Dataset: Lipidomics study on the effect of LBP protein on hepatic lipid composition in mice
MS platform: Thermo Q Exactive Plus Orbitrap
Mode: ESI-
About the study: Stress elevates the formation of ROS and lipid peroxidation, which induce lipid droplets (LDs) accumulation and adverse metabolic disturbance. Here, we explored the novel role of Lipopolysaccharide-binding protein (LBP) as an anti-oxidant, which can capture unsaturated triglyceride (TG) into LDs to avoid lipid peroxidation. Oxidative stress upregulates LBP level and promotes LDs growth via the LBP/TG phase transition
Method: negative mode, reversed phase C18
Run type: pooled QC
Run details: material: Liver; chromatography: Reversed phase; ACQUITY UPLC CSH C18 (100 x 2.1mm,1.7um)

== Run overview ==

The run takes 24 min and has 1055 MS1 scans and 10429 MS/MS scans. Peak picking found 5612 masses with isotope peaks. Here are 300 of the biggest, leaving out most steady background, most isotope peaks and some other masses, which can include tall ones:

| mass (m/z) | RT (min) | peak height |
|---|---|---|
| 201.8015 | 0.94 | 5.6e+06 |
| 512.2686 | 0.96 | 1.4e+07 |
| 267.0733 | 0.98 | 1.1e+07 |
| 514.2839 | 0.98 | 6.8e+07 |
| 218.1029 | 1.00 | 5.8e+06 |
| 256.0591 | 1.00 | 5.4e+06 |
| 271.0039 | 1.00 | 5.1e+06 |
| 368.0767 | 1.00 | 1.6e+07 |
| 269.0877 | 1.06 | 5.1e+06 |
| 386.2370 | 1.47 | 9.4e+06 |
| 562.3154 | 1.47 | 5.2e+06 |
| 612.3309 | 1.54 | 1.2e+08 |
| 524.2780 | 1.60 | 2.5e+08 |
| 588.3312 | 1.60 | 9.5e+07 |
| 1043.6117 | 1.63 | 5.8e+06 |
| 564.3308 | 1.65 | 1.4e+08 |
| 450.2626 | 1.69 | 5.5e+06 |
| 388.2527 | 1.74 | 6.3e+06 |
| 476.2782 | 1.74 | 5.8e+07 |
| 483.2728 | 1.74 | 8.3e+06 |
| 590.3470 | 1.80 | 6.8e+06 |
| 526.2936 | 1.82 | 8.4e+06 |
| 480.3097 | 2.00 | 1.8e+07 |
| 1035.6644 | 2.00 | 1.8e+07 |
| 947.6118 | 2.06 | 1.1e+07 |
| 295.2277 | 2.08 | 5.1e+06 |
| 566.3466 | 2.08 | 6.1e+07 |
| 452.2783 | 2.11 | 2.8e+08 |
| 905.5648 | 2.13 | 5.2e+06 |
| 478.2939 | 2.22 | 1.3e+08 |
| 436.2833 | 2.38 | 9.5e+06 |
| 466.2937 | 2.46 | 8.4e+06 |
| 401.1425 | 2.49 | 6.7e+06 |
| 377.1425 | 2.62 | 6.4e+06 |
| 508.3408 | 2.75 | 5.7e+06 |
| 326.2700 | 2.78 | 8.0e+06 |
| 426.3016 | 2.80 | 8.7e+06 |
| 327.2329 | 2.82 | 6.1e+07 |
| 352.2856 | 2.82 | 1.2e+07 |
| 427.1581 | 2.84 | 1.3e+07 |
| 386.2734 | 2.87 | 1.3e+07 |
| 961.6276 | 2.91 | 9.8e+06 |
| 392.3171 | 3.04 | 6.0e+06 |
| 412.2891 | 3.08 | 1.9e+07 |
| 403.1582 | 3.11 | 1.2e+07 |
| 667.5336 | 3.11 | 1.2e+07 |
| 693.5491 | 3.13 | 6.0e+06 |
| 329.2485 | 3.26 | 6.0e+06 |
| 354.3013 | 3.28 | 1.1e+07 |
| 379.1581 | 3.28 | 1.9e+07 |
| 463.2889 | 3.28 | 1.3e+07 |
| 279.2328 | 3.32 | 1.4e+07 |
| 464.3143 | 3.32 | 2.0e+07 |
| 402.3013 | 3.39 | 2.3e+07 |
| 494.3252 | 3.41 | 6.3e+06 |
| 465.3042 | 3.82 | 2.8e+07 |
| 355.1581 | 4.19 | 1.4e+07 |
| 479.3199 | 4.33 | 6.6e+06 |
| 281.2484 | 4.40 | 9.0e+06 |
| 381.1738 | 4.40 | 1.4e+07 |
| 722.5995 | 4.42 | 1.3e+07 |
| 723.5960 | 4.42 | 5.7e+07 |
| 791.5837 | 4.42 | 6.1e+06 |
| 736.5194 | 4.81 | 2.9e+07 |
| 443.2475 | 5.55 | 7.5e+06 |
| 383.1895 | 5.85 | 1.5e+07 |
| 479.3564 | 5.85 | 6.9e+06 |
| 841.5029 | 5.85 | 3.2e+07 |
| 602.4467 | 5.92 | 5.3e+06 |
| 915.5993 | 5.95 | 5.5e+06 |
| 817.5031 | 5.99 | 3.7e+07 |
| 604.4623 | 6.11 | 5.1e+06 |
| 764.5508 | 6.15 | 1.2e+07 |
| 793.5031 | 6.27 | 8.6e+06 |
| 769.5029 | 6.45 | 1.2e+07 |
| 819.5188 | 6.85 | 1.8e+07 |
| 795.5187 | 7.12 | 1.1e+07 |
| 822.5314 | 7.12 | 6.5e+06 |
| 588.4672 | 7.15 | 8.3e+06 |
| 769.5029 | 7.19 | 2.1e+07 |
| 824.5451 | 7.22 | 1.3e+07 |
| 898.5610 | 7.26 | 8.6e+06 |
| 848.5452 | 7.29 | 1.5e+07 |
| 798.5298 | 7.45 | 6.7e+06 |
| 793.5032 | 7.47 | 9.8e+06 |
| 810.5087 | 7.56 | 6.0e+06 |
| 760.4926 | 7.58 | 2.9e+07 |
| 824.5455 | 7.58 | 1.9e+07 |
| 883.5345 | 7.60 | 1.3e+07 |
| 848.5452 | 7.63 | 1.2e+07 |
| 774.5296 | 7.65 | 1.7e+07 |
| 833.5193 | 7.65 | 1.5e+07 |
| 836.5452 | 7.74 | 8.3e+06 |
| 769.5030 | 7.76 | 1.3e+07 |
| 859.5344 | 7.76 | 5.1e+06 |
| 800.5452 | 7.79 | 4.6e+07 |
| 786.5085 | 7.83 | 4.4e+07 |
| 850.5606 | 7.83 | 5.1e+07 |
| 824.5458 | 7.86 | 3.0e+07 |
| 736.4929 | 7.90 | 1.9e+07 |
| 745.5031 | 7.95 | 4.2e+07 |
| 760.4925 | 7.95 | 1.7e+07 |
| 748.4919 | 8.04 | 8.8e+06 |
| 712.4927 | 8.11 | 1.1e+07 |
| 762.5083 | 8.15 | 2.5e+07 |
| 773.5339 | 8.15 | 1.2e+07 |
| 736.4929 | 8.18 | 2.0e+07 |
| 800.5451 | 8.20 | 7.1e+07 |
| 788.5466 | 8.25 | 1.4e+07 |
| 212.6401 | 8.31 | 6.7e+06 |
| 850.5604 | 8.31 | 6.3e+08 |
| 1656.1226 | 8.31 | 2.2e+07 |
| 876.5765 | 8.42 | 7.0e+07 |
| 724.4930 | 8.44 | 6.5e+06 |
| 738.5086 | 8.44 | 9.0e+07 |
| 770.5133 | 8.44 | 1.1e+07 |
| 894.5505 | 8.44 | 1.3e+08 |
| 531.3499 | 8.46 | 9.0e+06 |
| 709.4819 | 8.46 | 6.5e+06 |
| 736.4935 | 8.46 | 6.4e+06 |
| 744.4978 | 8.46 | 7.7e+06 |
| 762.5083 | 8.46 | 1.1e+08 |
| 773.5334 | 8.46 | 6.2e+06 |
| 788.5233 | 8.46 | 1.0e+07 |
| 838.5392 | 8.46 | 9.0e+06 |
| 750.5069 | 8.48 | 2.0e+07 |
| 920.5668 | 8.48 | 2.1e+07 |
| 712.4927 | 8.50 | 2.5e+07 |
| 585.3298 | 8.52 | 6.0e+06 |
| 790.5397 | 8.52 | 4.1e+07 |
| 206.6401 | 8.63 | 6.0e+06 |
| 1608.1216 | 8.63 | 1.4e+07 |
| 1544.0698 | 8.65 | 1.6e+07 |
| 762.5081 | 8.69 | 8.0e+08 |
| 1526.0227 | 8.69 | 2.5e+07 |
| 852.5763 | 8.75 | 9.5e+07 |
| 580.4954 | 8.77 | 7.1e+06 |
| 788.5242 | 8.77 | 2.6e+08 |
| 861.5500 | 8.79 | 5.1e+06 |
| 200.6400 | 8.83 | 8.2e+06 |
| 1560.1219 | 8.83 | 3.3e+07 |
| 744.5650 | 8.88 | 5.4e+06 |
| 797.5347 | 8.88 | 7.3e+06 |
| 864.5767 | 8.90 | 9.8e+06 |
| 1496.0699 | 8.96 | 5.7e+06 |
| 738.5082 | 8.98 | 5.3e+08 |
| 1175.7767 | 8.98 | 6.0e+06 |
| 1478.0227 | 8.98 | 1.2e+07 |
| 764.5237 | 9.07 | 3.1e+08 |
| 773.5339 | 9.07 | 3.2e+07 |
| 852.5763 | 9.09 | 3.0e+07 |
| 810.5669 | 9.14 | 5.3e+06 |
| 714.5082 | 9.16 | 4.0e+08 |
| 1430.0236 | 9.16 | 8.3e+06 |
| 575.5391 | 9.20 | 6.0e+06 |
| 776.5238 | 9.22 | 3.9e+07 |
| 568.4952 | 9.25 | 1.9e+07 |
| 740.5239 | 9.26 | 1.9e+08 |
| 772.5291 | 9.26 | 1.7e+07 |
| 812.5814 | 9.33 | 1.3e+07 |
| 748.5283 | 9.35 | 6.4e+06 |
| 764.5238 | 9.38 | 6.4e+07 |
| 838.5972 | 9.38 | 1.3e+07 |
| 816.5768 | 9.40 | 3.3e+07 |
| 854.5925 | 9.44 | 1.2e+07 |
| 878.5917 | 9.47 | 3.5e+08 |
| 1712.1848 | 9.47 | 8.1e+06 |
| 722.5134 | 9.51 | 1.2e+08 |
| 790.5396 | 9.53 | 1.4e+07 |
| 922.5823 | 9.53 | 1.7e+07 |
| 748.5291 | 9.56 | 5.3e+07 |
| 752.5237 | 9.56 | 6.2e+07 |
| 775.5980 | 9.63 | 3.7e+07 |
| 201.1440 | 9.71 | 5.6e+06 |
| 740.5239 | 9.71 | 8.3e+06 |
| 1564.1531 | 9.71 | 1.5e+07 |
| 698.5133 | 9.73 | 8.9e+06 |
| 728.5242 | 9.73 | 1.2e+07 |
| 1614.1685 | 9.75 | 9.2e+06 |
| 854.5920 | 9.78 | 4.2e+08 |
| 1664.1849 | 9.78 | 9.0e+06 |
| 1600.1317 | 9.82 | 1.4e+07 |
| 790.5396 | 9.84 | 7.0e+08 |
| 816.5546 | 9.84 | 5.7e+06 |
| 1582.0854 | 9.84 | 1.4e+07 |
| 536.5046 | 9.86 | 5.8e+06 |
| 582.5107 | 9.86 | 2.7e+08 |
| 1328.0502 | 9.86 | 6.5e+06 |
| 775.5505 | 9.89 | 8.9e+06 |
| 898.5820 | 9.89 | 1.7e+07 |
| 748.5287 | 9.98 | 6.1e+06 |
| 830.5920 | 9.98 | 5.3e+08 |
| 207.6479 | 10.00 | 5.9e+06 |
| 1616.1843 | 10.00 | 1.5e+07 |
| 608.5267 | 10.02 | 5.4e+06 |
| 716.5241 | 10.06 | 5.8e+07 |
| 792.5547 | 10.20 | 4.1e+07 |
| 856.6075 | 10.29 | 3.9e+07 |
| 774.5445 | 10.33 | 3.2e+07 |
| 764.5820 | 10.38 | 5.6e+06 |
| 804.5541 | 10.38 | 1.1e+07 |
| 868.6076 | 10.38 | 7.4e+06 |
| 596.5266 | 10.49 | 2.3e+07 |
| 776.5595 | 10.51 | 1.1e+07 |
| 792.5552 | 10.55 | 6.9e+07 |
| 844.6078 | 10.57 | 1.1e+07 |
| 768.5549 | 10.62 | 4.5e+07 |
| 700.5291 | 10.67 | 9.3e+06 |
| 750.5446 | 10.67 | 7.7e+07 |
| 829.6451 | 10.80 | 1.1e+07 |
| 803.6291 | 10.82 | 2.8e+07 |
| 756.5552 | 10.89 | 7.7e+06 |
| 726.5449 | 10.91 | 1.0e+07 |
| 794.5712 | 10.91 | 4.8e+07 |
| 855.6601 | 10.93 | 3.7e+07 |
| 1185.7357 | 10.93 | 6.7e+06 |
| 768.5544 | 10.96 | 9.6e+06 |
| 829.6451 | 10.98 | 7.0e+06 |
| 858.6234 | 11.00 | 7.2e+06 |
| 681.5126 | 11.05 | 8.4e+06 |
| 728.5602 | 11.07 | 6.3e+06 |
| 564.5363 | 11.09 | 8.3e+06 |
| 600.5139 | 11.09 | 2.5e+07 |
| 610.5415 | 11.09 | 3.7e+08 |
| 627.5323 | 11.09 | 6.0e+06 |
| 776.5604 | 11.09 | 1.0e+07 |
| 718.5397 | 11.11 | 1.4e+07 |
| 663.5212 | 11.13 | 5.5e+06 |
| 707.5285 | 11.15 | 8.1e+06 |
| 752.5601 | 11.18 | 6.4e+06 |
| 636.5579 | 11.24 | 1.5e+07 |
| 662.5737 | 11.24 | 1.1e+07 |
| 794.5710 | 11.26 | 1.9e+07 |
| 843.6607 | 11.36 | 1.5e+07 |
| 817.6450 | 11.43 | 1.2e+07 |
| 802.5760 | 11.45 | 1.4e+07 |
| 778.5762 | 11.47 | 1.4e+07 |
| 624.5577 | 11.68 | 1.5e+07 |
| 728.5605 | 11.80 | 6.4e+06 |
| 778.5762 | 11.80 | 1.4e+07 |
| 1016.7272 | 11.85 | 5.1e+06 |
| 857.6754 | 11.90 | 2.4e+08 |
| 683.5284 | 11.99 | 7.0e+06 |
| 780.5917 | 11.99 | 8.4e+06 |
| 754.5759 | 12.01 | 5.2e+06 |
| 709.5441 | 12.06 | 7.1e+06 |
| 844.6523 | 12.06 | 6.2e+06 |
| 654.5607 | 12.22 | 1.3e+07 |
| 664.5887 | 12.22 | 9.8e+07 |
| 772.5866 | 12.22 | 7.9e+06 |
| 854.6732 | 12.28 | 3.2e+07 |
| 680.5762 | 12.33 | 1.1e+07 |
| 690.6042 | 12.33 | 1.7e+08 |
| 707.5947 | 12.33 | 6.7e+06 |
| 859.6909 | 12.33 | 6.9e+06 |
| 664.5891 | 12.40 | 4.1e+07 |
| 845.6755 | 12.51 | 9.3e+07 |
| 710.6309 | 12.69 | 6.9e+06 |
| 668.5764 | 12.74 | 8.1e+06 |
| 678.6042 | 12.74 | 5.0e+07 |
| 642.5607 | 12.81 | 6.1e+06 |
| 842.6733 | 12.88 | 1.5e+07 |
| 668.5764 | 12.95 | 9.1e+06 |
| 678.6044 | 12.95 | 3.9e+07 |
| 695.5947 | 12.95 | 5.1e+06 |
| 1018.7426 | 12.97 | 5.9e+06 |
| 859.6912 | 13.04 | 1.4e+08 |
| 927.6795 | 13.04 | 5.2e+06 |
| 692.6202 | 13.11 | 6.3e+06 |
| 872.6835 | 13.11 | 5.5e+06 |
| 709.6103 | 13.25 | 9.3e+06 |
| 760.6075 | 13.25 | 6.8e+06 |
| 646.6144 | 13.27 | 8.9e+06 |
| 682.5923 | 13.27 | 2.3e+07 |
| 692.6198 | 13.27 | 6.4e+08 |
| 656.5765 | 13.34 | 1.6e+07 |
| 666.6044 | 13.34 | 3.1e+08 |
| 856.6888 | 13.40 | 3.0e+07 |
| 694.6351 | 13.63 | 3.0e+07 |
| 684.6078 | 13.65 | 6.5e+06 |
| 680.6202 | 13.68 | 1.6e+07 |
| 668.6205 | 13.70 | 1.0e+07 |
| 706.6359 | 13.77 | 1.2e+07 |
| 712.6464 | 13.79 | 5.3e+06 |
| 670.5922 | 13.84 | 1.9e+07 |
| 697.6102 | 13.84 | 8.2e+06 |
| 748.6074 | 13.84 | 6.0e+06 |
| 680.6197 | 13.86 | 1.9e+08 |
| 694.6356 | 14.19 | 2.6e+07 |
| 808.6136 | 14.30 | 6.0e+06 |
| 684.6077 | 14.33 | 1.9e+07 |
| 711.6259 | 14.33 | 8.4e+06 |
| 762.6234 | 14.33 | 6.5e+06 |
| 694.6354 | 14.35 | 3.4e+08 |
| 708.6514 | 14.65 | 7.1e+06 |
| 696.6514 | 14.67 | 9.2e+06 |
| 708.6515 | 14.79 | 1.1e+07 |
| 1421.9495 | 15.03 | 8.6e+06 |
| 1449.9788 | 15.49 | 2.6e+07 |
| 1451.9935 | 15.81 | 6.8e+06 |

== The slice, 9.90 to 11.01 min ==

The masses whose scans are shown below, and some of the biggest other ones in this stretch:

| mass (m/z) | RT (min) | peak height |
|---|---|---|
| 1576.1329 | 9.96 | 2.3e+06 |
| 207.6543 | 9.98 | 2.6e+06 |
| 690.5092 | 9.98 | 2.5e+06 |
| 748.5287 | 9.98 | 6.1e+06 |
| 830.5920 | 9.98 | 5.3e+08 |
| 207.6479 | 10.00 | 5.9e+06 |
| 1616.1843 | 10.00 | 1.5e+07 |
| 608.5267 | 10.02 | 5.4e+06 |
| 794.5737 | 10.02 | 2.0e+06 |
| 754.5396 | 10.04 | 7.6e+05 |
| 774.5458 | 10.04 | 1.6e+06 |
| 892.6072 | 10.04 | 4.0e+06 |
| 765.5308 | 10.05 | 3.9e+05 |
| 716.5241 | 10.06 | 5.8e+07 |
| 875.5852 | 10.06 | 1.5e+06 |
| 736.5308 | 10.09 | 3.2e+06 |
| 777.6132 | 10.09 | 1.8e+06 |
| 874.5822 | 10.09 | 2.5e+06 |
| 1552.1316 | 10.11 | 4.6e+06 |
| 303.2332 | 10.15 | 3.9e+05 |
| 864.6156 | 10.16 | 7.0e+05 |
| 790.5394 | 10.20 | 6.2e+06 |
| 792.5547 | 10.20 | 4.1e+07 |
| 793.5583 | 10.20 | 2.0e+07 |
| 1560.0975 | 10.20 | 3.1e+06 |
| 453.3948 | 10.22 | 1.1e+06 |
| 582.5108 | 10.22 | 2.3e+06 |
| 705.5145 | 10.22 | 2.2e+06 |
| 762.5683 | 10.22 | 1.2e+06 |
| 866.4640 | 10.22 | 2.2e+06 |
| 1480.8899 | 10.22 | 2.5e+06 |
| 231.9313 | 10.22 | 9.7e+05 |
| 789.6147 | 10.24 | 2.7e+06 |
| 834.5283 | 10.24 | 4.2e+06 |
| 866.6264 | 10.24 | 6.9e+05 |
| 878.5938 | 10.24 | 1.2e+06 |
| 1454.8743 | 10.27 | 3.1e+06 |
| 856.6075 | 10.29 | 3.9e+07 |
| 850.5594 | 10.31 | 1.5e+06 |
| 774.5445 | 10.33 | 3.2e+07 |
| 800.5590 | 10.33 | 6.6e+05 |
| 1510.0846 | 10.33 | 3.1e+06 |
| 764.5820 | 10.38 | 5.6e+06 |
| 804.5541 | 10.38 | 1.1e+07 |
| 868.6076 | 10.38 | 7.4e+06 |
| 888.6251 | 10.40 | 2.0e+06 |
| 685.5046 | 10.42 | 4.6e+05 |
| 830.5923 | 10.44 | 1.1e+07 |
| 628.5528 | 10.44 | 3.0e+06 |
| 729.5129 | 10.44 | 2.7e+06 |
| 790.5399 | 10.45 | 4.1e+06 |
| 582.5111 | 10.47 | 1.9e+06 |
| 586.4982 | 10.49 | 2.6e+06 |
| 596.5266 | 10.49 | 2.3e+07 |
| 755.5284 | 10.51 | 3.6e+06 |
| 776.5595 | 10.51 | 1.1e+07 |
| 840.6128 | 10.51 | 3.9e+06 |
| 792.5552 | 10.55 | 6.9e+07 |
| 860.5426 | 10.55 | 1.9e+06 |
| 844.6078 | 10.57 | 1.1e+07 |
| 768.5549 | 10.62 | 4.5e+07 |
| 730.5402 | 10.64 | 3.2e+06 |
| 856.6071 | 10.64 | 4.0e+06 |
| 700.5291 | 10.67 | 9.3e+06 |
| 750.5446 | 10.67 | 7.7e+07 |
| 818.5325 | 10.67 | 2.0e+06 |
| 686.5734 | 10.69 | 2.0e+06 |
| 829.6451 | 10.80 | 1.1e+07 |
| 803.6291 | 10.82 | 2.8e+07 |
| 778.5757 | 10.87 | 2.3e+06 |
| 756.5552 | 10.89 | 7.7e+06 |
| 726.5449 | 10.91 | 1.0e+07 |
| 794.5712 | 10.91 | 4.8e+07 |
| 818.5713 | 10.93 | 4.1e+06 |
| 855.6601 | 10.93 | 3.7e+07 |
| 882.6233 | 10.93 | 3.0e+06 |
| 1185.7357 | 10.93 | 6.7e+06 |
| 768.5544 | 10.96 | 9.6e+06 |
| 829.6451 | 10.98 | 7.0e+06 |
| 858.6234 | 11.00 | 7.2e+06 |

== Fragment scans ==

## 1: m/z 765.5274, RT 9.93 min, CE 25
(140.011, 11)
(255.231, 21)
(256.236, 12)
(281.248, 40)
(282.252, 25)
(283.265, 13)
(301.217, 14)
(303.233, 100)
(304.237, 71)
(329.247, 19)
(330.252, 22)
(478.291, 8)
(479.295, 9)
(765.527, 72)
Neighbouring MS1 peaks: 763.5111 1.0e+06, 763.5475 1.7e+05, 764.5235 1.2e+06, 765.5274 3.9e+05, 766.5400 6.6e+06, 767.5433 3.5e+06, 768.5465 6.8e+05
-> [M-H]- of PE 38:5, C43H76NO8P. What was isolated is the M+1 isotope of that ion.

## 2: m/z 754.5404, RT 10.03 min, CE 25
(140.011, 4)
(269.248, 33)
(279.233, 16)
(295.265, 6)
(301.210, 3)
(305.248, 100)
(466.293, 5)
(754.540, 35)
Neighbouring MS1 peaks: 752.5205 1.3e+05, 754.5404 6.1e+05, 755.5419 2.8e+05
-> Level 3: PE 17:0_20:3 | C42H78NO8P | [M-H]-. Chain lengths come from the fragments; sn-positions and double-bond positions are open.
Peak formulas, by exact mass:
269.248: C17H33O2-
279.233: C18H31O2-
305.248: C20H33O2-
466.293: C22H45NO7P-
754.540: C42H77NO8P- precursor

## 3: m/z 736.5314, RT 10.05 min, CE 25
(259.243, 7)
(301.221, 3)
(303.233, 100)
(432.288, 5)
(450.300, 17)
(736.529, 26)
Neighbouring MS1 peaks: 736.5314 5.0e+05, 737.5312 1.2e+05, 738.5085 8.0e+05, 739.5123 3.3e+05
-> Best ion formula, uncertain: C42H75NO7P-.
Peak formulas, by exact mass:
259.243: C19H31-
303.233: C20H31O2-
432.288: C22H43NO5P-
450.300: C22H45NO6P-
736.529: C42H75NO7P- precursor

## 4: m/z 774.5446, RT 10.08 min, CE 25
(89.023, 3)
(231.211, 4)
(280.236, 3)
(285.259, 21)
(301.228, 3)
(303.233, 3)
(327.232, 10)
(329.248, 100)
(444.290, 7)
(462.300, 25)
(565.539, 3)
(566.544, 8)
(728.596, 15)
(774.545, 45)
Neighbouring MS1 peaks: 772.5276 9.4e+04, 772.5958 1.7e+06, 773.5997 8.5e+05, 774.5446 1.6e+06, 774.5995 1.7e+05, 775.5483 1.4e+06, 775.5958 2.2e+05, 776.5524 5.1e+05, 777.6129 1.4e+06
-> C45H77NO7P-; most likely C45H78NO7P as [M-H]-. No structure assigned. Likely class: Glycerophospholipids.
Peak formulas, by exact mass:
285.259: C21H33-
327.232: C22H31O2-
329.248: C22H33O2-
774.545: C45H77NO7P- precursor

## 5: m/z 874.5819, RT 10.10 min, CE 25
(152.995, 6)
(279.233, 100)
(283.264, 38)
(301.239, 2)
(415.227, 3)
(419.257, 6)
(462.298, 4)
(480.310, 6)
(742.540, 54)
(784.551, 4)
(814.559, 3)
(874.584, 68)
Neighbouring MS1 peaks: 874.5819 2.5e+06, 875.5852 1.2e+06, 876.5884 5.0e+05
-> The ion is C46H85NO12P-.
Peak formulas, by exact mass:
152.995: C3H6O5P-
279.233: C18H31O2-
283.264: C18H35O2-
419.257: C21H40O6P-
742.540: C41H77NO8P-
874.584: C46H85NO12P- precursor

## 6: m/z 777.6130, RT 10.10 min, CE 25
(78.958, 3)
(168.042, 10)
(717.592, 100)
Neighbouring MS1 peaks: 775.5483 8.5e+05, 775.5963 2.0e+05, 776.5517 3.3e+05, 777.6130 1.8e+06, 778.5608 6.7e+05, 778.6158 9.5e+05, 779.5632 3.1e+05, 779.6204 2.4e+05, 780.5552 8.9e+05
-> [M+HCOO]- of SM 36:0;O2, C41H85N2O6P.
Peak formulas, by exact mass:
168.042: C4H11NO4P-
717.592: C40H82N2O6P-

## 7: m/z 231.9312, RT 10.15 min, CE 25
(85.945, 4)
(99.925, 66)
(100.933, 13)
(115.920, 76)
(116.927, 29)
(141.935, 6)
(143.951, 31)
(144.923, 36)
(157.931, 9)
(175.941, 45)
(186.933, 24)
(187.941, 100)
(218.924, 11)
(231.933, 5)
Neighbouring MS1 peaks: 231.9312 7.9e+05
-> Likely inorganic or metal-containing ion.

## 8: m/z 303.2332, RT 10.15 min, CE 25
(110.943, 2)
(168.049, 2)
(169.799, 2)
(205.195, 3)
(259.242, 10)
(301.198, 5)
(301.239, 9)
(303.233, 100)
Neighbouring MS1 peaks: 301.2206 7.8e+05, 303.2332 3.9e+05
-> The ion is C20H31O2-. Possibly formed in the source.

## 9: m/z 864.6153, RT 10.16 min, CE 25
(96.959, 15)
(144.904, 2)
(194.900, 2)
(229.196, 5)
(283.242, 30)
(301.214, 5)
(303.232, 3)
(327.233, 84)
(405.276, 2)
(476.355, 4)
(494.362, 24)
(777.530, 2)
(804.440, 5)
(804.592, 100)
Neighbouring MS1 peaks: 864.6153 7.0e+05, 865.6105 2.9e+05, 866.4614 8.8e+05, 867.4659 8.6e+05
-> Probably PC O-40:6, C48H86NO7P, as [M+HCOO]-.
Peak formulas, by exact mass:
229.196: C17H25-
327.233: C22H31O2-
804.592: C47H83NO7P-

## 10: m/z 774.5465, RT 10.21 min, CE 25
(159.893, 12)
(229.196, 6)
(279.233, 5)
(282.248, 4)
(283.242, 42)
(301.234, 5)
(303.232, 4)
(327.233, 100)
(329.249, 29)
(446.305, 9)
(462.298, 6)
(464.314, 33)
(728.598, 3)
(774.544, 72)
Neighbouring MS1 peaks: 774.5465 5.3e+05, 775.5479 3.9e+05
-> Tentatively the lipid PE O-40:7 (C45H78NO7P, [M-H]-).
Peak formulas, by exact mass:
229.196: C17H25-
279.233: C18H31O2-
283.242: C21H31-
327.233: C22H31O2-
329.249: C22H33O2-
446.305: C23H45NO5P-
462.298: C23H45NO6P-
464.314: C23H47NO6P-
774.544: C45H77NO7P- precursor

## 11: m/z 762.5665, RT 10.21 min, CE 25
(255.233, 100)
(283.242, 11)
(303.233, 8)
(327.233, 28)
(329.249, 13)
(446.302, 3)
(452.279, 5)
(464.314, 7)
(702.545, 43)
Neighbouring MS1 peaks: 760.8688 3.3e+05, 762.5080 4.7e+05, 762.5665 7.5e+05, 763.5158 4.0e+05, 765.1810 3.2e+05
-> C41H81NO9P-; most likely C40H80NO7P as [M+HCOO]-. No structure assigned. Likely class: Glycerophospholipids.
Peak formulas, by exact mass:
255.233: C16H31O2-
283.242: C21H31-
303.233: C20H31O2-
327.233: C22H31O2-
329.249: C22H33O2-
452.279: C21H43NO7P-
464.314: C23H47NO6P-
702.545: C39H77NO7P-

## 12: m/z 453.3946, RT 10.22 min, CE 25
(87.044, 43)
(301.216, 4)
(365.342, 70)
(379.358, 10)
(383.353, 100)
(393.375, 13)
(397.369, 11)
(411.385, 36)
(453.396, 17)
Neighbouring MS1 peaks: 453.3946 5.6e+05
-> The ion is C28H53O4-. Likely class: Fatty Acyls.
Peak formulas, by exact mass:
365.342: C24H45O2-
379.358: C25H47O2-
383.353: C24H47O3-
397.369: C25H49O3-
411.385: C26H51O3-
453.396: C28H53O4- precursor

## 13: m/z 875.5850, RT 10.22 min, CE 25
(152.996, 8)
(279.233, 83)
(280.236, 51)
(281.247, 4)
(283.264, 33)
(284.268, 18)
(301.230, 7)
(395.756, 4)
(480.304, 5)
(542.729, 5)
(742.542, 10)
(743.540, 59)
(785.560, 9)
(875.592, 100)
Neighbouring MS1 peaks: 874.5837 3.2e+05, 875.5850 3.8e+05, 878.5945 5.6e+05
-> Best ion formula, uncertain: C46H85NO12P-. What was isolated is the M+1 isotope of that ion.

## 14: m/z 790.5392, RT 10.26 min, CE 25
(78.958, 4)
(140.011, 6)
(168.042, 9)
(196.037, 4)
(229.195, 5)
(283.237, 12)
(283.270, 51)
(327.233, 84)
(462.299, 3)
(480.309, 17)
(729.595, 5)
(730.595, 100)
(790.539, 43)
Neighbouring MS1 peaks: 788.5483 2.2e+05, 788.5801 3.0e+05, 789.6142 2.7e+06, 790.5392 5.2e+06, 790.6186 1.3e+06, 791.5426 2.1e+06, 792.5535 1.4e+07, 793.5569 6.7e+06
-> The ion is C45H77NO8P-. Much of the strong signal is not assigned to this ion.

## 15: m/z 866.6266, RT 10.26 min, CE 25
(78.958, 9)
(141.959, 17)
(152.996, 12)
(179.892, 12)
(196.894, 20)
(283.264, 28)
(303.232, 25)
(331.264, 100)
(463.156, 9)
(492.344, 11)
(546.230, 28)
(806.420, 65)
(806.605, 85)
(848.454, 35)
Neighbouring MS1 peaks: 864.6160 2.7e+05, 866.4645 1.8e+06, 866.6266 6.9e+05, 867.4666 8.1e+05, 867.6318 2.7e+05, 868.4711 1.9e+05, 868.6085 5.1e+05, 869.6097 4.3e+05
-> Tentatively the lipid PC O-40:5 (C48H88NO7P, [M+HCOO]-). This scan alone may not settle the call. The spectrum may be mixed.
Peak formulas, by exact mass:
152.996: C3H6O5P-
283.264: C18H35O2-
303.232: C20H31O2-
331.264: C22H35O2-
492.344: C25H51NO6P-
806.605: C47H85NO7P-

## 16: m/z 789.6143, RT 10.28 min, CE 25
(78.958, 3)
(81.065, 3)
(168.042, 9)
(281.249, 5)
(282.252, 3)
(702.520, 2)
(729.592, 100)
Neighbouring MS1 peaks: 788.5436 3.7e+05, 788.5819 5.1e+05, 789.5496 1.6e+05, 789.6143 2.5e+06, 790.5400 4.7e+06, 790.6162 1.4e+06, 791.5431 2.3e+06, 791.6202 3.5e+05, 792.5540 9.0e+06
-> Fragments are those of a sphingomyelin. Mass fits SM 37:1;O2, C42H85N2O6P, as [M+HCOO]-.
Peak formulas, by exact mass:
168.042: C4H11NO4P-
281.249: C18H33O2-
729.592: C41H82N2O6P-

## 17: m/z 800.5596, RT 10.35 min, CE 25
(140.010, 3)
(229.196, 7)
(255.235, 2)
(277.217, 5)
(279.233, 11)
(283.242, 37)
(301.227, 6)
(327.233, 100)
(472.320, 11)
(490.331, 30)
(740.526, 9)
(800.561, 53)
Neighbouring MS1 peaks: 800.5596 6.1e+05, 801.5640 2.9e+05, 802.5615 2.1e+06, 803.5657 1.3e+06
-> C47H79NO7P-; most likely C47H80NO7P as [M-H]-. No structure assigned. Likely class: Glycerophospholipids.
Peak formulas, by exact mass:
229.196: C17H25-
277.217: C18H29O2-
279.233: C18H31O2-
283.242: C21H31-
327.233: C22H31O2-
472.320: C25H47NO5P-
800.561: C47H79NO7P- precursor

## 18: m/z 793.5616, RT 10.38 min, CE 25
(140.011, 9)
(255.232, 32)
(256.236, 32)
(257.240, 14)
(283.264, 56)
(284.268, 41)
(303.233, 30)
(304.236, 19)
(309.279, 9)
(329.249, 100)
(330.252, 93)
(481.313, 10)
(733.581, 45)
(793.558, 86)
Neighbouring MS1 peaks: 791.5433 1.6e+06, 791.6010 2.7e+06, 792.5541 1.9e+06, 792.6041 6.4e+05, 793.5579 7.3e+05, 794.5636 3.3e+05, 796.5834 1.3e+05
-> Best ion formula, uncertain: C45H79NO8P-. What was isolated is the M+1 isotope of that ion.

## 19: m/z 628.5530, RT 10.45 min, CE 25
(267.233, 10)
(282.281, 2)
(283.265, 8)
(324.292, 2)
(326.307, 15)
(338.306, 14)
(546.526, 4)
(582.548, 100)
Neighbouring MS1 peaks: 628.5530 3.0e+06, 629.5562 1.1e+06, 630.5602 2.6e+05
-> The ion is C37H74NO6-. Likely class: Sphingolipids.
Peak formulas, by exact mass:
267.233: C17H31O2-
283.265: C18H35O2-
326.307: C20H40NO2-
338.306: C21H40NO2-
546.526: C36H68NO2-
582.548: C36H72NO4-

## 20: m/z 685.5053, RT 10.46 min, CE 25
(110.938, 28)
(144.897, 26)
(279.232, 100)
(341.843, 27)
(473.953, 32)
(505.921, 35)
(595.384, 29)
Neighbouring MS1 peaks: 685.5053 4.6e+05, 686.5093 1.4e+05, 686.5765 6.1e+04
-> Best ion formula, uncertain: C42H69O7-.

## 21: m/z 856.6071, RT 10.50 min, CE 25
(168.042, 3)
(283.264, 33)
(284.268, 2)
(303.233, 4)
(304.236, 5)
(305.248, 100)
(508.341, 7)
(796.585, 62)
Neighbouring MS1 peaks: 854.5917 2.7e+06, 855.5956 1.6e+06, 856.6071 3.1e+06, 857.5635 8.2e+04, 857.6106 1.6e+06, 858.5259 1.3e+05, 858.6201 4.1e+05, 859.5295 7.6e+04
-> [M+HCOO]- of PC 18:0_20:3, C46H86NO8P (rule-based lipid annotation). Chain lengths come from the fragments; sn-positions and double-bond positions are open.
Peak formulas, by exact mass:
283.264: C18H35O2-
303.233: C20H31O2-
305.248: C20H33O2-
508.341: C25H51NO7P-
796.585: C45H83NO8P-

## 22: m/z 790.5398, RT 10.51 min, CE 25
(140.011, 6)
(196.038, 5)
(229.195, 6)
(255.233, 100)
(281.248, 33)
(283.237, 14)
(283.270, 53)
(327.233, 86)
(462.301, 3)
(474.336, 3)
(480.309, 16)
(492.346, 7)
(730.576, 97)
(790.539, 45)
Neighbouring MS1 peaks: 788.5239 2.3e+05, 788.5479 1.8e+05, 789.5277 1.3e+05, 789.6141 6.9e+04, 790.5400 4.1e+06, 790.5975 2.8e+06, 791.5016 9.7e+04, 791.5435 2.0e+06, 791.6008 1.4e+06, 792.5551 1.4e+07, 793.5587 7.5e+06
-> C45H77NO8P-; most likely C45H78NO8P as [M-H]-. No structure assigned.
Peak formulas, by exact mass:
140.011: C2H7NO4P-
196.038: C5H11NO5P-
229.195: C17H25-
255.233: C16H31O2-
281.248: C18H33O2-
327.233: C22H31O2-
480.309: C23H47NO7P-
790.539: C45H77NO8P- precursor

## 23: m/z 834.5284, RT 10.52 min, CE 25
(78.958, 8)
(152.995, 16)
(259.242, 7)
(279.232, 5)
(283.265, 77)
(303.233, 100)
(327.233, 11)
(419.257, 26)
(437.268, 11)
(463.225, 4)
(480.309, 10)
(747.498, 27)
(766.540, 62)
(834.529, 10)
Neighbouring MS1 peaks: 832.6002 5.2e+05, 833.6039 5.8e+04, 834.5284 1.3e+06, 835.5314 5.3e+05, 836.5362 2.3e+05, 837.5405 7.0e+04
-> The fragments point to phosphatidylserine: PS 18:0_22:6, C46H78NO10P, [M-H]-.
Peak formulas, by exact mass:
152.995: C3H6O5P-
259.242: C19H31-
279.232: C18H31O2-
283.265: C18H35O2-
303.233: C20H31O2-
327.233: C22H31O2-
419.257: C21H40O6P-
437.268: C21H42O7P-
480.309: C23H47NO7P-
747.498: C43H72O8P-
834.529: C46H77NO10P- precursor

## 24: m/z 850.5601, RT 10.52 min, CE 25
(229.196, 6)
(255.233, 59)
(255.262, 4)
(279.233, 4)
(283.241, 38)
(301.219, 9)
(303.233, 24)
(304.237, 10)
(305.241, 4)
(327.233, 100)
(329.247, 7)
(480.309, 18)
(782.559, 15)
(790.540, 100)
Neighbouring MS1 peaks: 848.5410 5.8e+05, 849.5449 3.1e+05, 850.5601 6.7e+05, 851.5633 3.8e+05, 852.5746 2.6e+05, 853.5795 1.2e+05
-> Level 3: PC 16:0_22:6 | C46H80NO8P | [M+HCOO]-.
Peak formulas, by exact mass:
229.196: C17H25-
255.233: C16H31O2-
279.233: C18H31O2-
303.233: C20H31O2-
327.233: C22H31O2-
480.309: C23H47NO7P-
790.540: C45H77NO8P-

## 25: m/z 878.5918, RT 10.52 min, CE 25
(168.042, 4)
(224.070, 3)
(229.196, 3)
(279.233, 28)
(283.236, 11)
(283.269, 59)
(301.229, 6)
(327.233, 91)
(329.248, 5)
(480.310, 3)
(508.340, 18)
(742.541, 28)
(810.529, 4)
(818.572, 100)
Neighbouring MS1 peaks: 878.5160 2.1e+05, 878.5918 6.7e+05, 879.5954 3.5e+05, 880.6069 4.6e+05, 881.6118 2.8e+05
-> C49H85NO10P-; most likely C48H84NO8P as [M+HCOO]-. No structure assigned.
Peak formulas, by exact mass:
279.233: C18H31O2-
327.233: C22H31O2-
329.248: C22H33O2-
508.340: C25H51NO7P-
810.529: C44H77NO10P-
818.572: C47H81NO8P-

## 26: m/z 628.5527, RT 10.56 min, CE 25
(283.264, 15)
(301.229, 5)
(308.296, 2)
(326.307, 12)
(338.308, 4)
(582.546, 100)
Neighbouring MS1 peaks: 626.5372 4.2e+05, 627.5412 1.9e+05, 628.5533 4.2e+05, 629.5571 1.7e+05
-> The ion is C37H74NO6-. Likely class: Sphingolipids.
Peak formulas, by exact mass:
283.264: C18H35O2-
326.307: C20H40NO2-
582.546: C36H72NO4-

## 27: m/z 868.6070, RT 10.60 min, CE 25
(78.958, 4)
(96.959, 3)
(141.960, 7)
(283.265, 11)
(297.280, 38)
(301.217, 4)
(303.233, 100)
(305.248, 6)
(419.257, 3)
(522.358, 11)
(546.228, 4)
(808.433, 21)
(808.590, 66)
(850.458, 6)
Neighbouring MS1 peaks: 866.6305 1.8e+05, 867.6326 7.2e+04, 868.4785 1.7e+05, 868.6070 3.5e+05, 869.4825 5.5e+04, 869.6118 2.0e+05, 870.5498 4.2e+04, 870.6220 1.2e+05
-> Level 3: PC 19:0_20:4 | C47H86NO8P | [M+HCOO]-.
Peak formulas, by exact mass:
78.958: O3P-
283.265: C18H35O2-
297.280: C19H37O2-
303.233: C20H31O2-
305.248: C20H33O2-

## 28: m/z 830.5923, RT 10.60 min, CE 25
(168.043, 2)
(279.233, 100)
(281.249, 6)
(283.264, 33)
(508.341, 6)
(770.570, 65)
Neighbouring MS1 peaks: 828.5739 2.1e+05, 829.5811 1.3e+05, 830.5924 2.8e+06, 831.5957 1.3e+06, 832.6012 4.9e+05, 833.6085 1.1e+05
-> The fragments point to phosphatidylcholine: PC 18:0_18:2, C44H84NO8P, [M+HCOO]-.
Peak formulas, by exact mass:
279.233: C18H31O2-
281.249: C18H33O2-
283.264: C18H35O2-
508.341: C25H51NO7P-
770.570: C43H81NO8P-

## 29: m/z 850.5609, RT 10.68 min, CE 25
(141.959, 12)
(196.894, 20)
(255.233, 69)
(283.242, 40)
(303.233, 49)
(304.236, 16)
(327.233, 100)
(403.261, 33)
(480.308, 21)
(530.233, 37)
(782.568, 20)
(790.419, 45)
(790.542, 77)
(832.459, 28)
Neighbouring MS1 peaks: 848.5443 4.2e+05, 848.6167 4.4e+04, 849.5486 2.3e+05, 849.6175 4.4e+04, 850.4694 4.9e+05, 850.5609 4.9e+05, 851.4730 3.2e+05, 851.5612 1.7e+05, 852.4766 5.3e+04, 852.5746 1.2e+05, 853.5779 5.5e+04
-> Fragments are those of a phosphatidylcholine. Mass fits PC 16:0_22:6, C46H80NO8P, as [M+HCOO]-.
Peak formulas, by exact mass:
255.233: C16H31O2-
283.242: C21H31-
303.233: C20H31O2-
327.233: C22H31O2-
403.261: C21H40O5P-
480.308: C23H47NO7P-

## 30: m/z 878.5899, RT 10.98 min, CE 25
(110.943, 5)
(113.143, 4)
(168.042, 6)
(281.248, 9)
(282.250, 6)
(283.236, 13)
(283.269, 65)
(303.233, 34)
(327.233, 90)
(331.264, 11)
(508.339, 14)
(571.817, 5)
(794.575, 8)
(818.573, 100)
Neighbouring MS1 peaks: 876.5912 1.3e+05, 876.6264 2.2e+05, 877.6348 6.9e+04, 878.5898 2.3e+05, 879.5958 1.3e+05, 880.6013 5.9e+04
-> The ion is C49H85NO10P-.

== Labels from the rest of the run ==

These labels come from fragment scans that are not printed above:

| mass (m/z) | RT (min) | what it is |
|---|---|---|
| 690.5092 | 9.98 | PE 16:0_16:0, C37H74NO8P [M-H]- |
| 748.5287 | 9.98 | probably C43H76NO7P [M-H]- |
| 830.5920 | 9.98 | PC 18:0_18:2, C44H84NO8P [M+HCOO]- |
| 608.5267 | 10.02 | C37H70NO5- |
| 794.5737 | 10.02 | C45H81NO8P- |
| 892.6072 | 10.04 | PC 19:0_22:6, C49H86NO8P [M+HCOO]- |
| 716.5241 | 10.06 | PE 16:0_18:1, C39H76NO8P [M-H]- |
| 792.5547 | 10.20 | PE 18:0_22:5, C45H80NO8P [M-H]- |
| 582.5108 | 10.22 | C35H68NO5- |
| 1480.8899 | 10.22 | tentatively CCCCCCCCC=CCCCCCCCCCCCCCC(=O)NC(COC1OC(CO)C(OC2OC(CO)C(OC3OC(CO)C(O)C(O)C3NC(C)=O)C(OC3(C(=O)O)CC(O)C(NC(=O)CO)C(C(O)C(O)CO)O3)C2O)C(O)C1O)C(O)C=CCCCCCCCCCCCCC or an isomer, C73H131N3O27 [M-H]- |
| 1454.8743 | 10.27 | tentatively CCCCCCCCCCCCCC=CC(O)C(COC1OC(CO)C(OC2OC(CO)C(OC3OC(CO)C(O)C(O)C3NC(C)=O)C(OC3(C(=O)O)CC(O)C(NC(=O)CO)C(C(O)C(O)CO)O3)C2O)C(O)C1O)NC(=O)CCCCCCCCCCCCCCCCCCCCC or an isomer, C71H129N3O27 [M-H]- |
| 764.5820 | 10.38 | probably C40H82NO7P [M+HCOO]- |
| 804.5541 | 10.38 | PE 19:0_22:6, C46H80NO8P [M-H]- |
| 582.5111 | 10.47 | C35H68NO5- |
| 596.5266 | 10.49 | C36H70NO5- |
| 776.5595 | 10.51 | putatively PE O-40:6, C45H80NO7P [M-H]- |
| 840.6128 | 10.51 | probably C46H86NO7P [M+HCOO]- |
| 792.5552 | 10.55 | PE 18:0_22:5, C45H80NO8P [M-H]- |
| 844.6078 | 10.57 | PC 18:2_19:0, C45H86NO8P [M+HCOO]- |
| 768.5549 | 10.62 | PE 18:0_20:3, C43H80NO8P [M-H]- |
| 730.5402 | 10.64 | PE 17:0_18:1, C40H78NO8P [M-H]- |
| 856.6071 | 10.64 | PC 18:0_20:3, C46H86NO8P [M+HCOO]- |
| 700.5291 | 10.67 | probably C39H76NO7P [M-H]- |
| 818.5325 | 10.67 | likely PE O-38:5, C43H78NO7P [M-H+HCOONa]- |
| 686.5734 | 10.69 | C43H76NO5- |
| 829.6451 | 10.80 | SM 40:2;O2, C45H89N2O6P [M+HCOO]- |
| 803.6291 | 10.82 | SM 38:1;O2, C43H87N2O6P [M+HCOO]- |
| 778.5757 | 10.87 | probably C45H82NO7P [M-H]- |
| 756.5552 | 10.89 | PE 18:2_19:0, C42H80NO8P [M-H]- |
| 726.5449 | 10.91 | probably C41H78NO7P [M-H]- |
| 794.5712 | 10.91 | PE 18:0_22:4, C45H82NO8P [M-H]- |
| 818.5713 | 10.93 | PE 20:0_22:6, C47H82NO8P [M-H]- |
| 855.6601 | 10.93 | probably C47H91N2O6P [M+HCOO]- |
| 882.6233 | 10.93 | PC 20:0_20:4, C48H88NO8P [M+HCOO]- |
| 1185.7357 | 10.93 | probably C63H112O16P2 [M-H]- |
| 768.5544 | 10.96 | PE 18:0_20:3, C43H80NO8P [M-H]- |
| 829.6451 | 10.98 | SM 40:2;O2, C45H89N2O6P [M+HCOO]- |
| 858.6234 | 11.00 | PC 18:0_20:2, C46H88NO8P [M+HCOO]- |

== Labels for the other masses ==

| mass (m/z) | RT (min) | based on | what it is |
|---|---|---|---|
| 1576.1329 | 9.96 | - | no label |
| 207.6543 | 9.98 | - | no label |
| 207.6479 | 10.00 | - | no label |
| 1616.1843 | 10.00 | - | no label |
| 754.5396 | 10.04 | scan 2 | PE 17:0_20:3, C42H78NO8P [M-H]- |
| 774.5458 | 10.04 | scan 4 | probably C45H78NO7P [M-H]- |
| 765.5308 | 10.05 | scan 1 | perhaps an isotope peak of C43H75NO8P- |
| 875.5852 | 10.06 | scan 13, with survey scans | probably an isotope peak of 874.5822 |
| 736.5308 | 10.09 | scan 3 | tentatively C42H75NO7P- |
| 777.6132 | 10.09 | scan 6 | SM 36:0;O2, C41H85N2O6P [M+HCOO]- |
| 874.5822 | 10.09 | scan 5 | C46H85NO12P- |
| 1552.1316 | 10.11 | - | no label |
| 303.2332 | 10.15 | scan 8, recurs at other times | probably C20H31O2- (perhaps background, or a peak's tail) |
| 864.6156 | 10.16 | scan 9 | likely PC O-40:6, C48H86NO7P [M+HCOO]- |
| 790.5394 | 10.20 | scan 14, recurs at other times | probably C45H77NO8P- (the spectrum may be mixed) (perhaps background, or a peak's tail) |
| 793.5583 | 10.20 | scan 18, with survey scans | probably an isotope peak of 792.5547 |
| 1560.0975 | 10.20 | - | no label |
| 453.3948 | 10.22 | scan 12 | C28H53O4- |
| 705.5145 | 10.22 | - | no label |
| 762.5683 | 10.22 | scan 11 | probably C40H80NO7P [M+HCOO]- |
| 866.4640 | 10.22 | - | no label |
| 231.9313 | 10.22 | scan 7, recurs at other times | probably an inorganic or metal-containing ion (perhaps background, or a peak's tail) |
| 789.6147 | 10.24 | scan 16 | SM 37:1;O2, C42H85N2O6P [M+HCOO]- |
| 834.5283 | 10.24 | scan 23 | PS 18:0_22:6, C46H78NO10P [M-H]- |
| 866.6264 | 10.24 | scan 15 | tentatively PC O-40:5, C48H88NO7P [M+HCOO]- (the spectrum may be mixed) |
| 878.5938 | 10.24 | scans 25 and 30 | probably C48H84NO8P [M+HCOO]- |
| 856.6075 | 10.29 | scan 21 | PC 18:0_20:3, C46H86NO8P [M+HCOO]- |
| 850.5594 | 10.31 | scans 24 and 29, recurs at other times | PC 16:0_22:6, C46H80NO8P [M+HCOO]- (perhaps background, or a peak's tail) |
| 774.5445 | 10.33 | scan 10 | tentatively PE O-40:7, C45H78NO7P [M-H]- |
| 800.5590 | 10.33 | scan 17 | probably C47H80NO7P [M-H]- |
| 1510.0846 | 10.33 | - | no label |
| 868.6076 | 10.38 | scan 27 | PC 19:0_20:4, C47H86NO8P [M+HCOO]- |
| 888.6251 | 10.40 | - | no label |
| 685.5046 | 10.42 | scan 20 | tentatively C42H69O7- |
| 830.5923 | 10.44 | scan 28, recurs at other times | PC 18:0_18:2, C44H84NO8P [M+HCOO]- (perhaps background, or a peak's tail) |
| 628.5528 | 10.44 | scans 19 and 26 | C37H74NO6- |
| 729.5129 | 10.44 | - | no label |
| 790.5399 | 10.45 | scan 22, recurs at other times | probably C45H78NO8P [M-H]- (perhaps background, or a peak's tail) |
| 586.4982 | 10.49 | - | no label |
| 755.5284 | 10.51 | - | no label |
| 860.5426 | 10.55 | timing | probably [M-H+HCOONa]- of the molecule that gives 792.5552 (PE 18:0_22:5) |
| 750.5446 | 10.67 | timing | probably [M-H]- of the molecule that gives 818.5325 (likely PE O-38:5) |

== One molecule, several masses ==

- At 10.55 min, 2 masses probably come from one molecule, PE 18:0_22:5 (C45H80NO8P): 792.5552 [M-H]- and 860.5426 [M-H+HCOONa]-.
- At 10.67 min, 2 masses probably come from one molecule, likely PE O-38:5 (C43H78NO7P): 818.5325 [M-H+HCOONa]- and 750.5446 [M-H]-.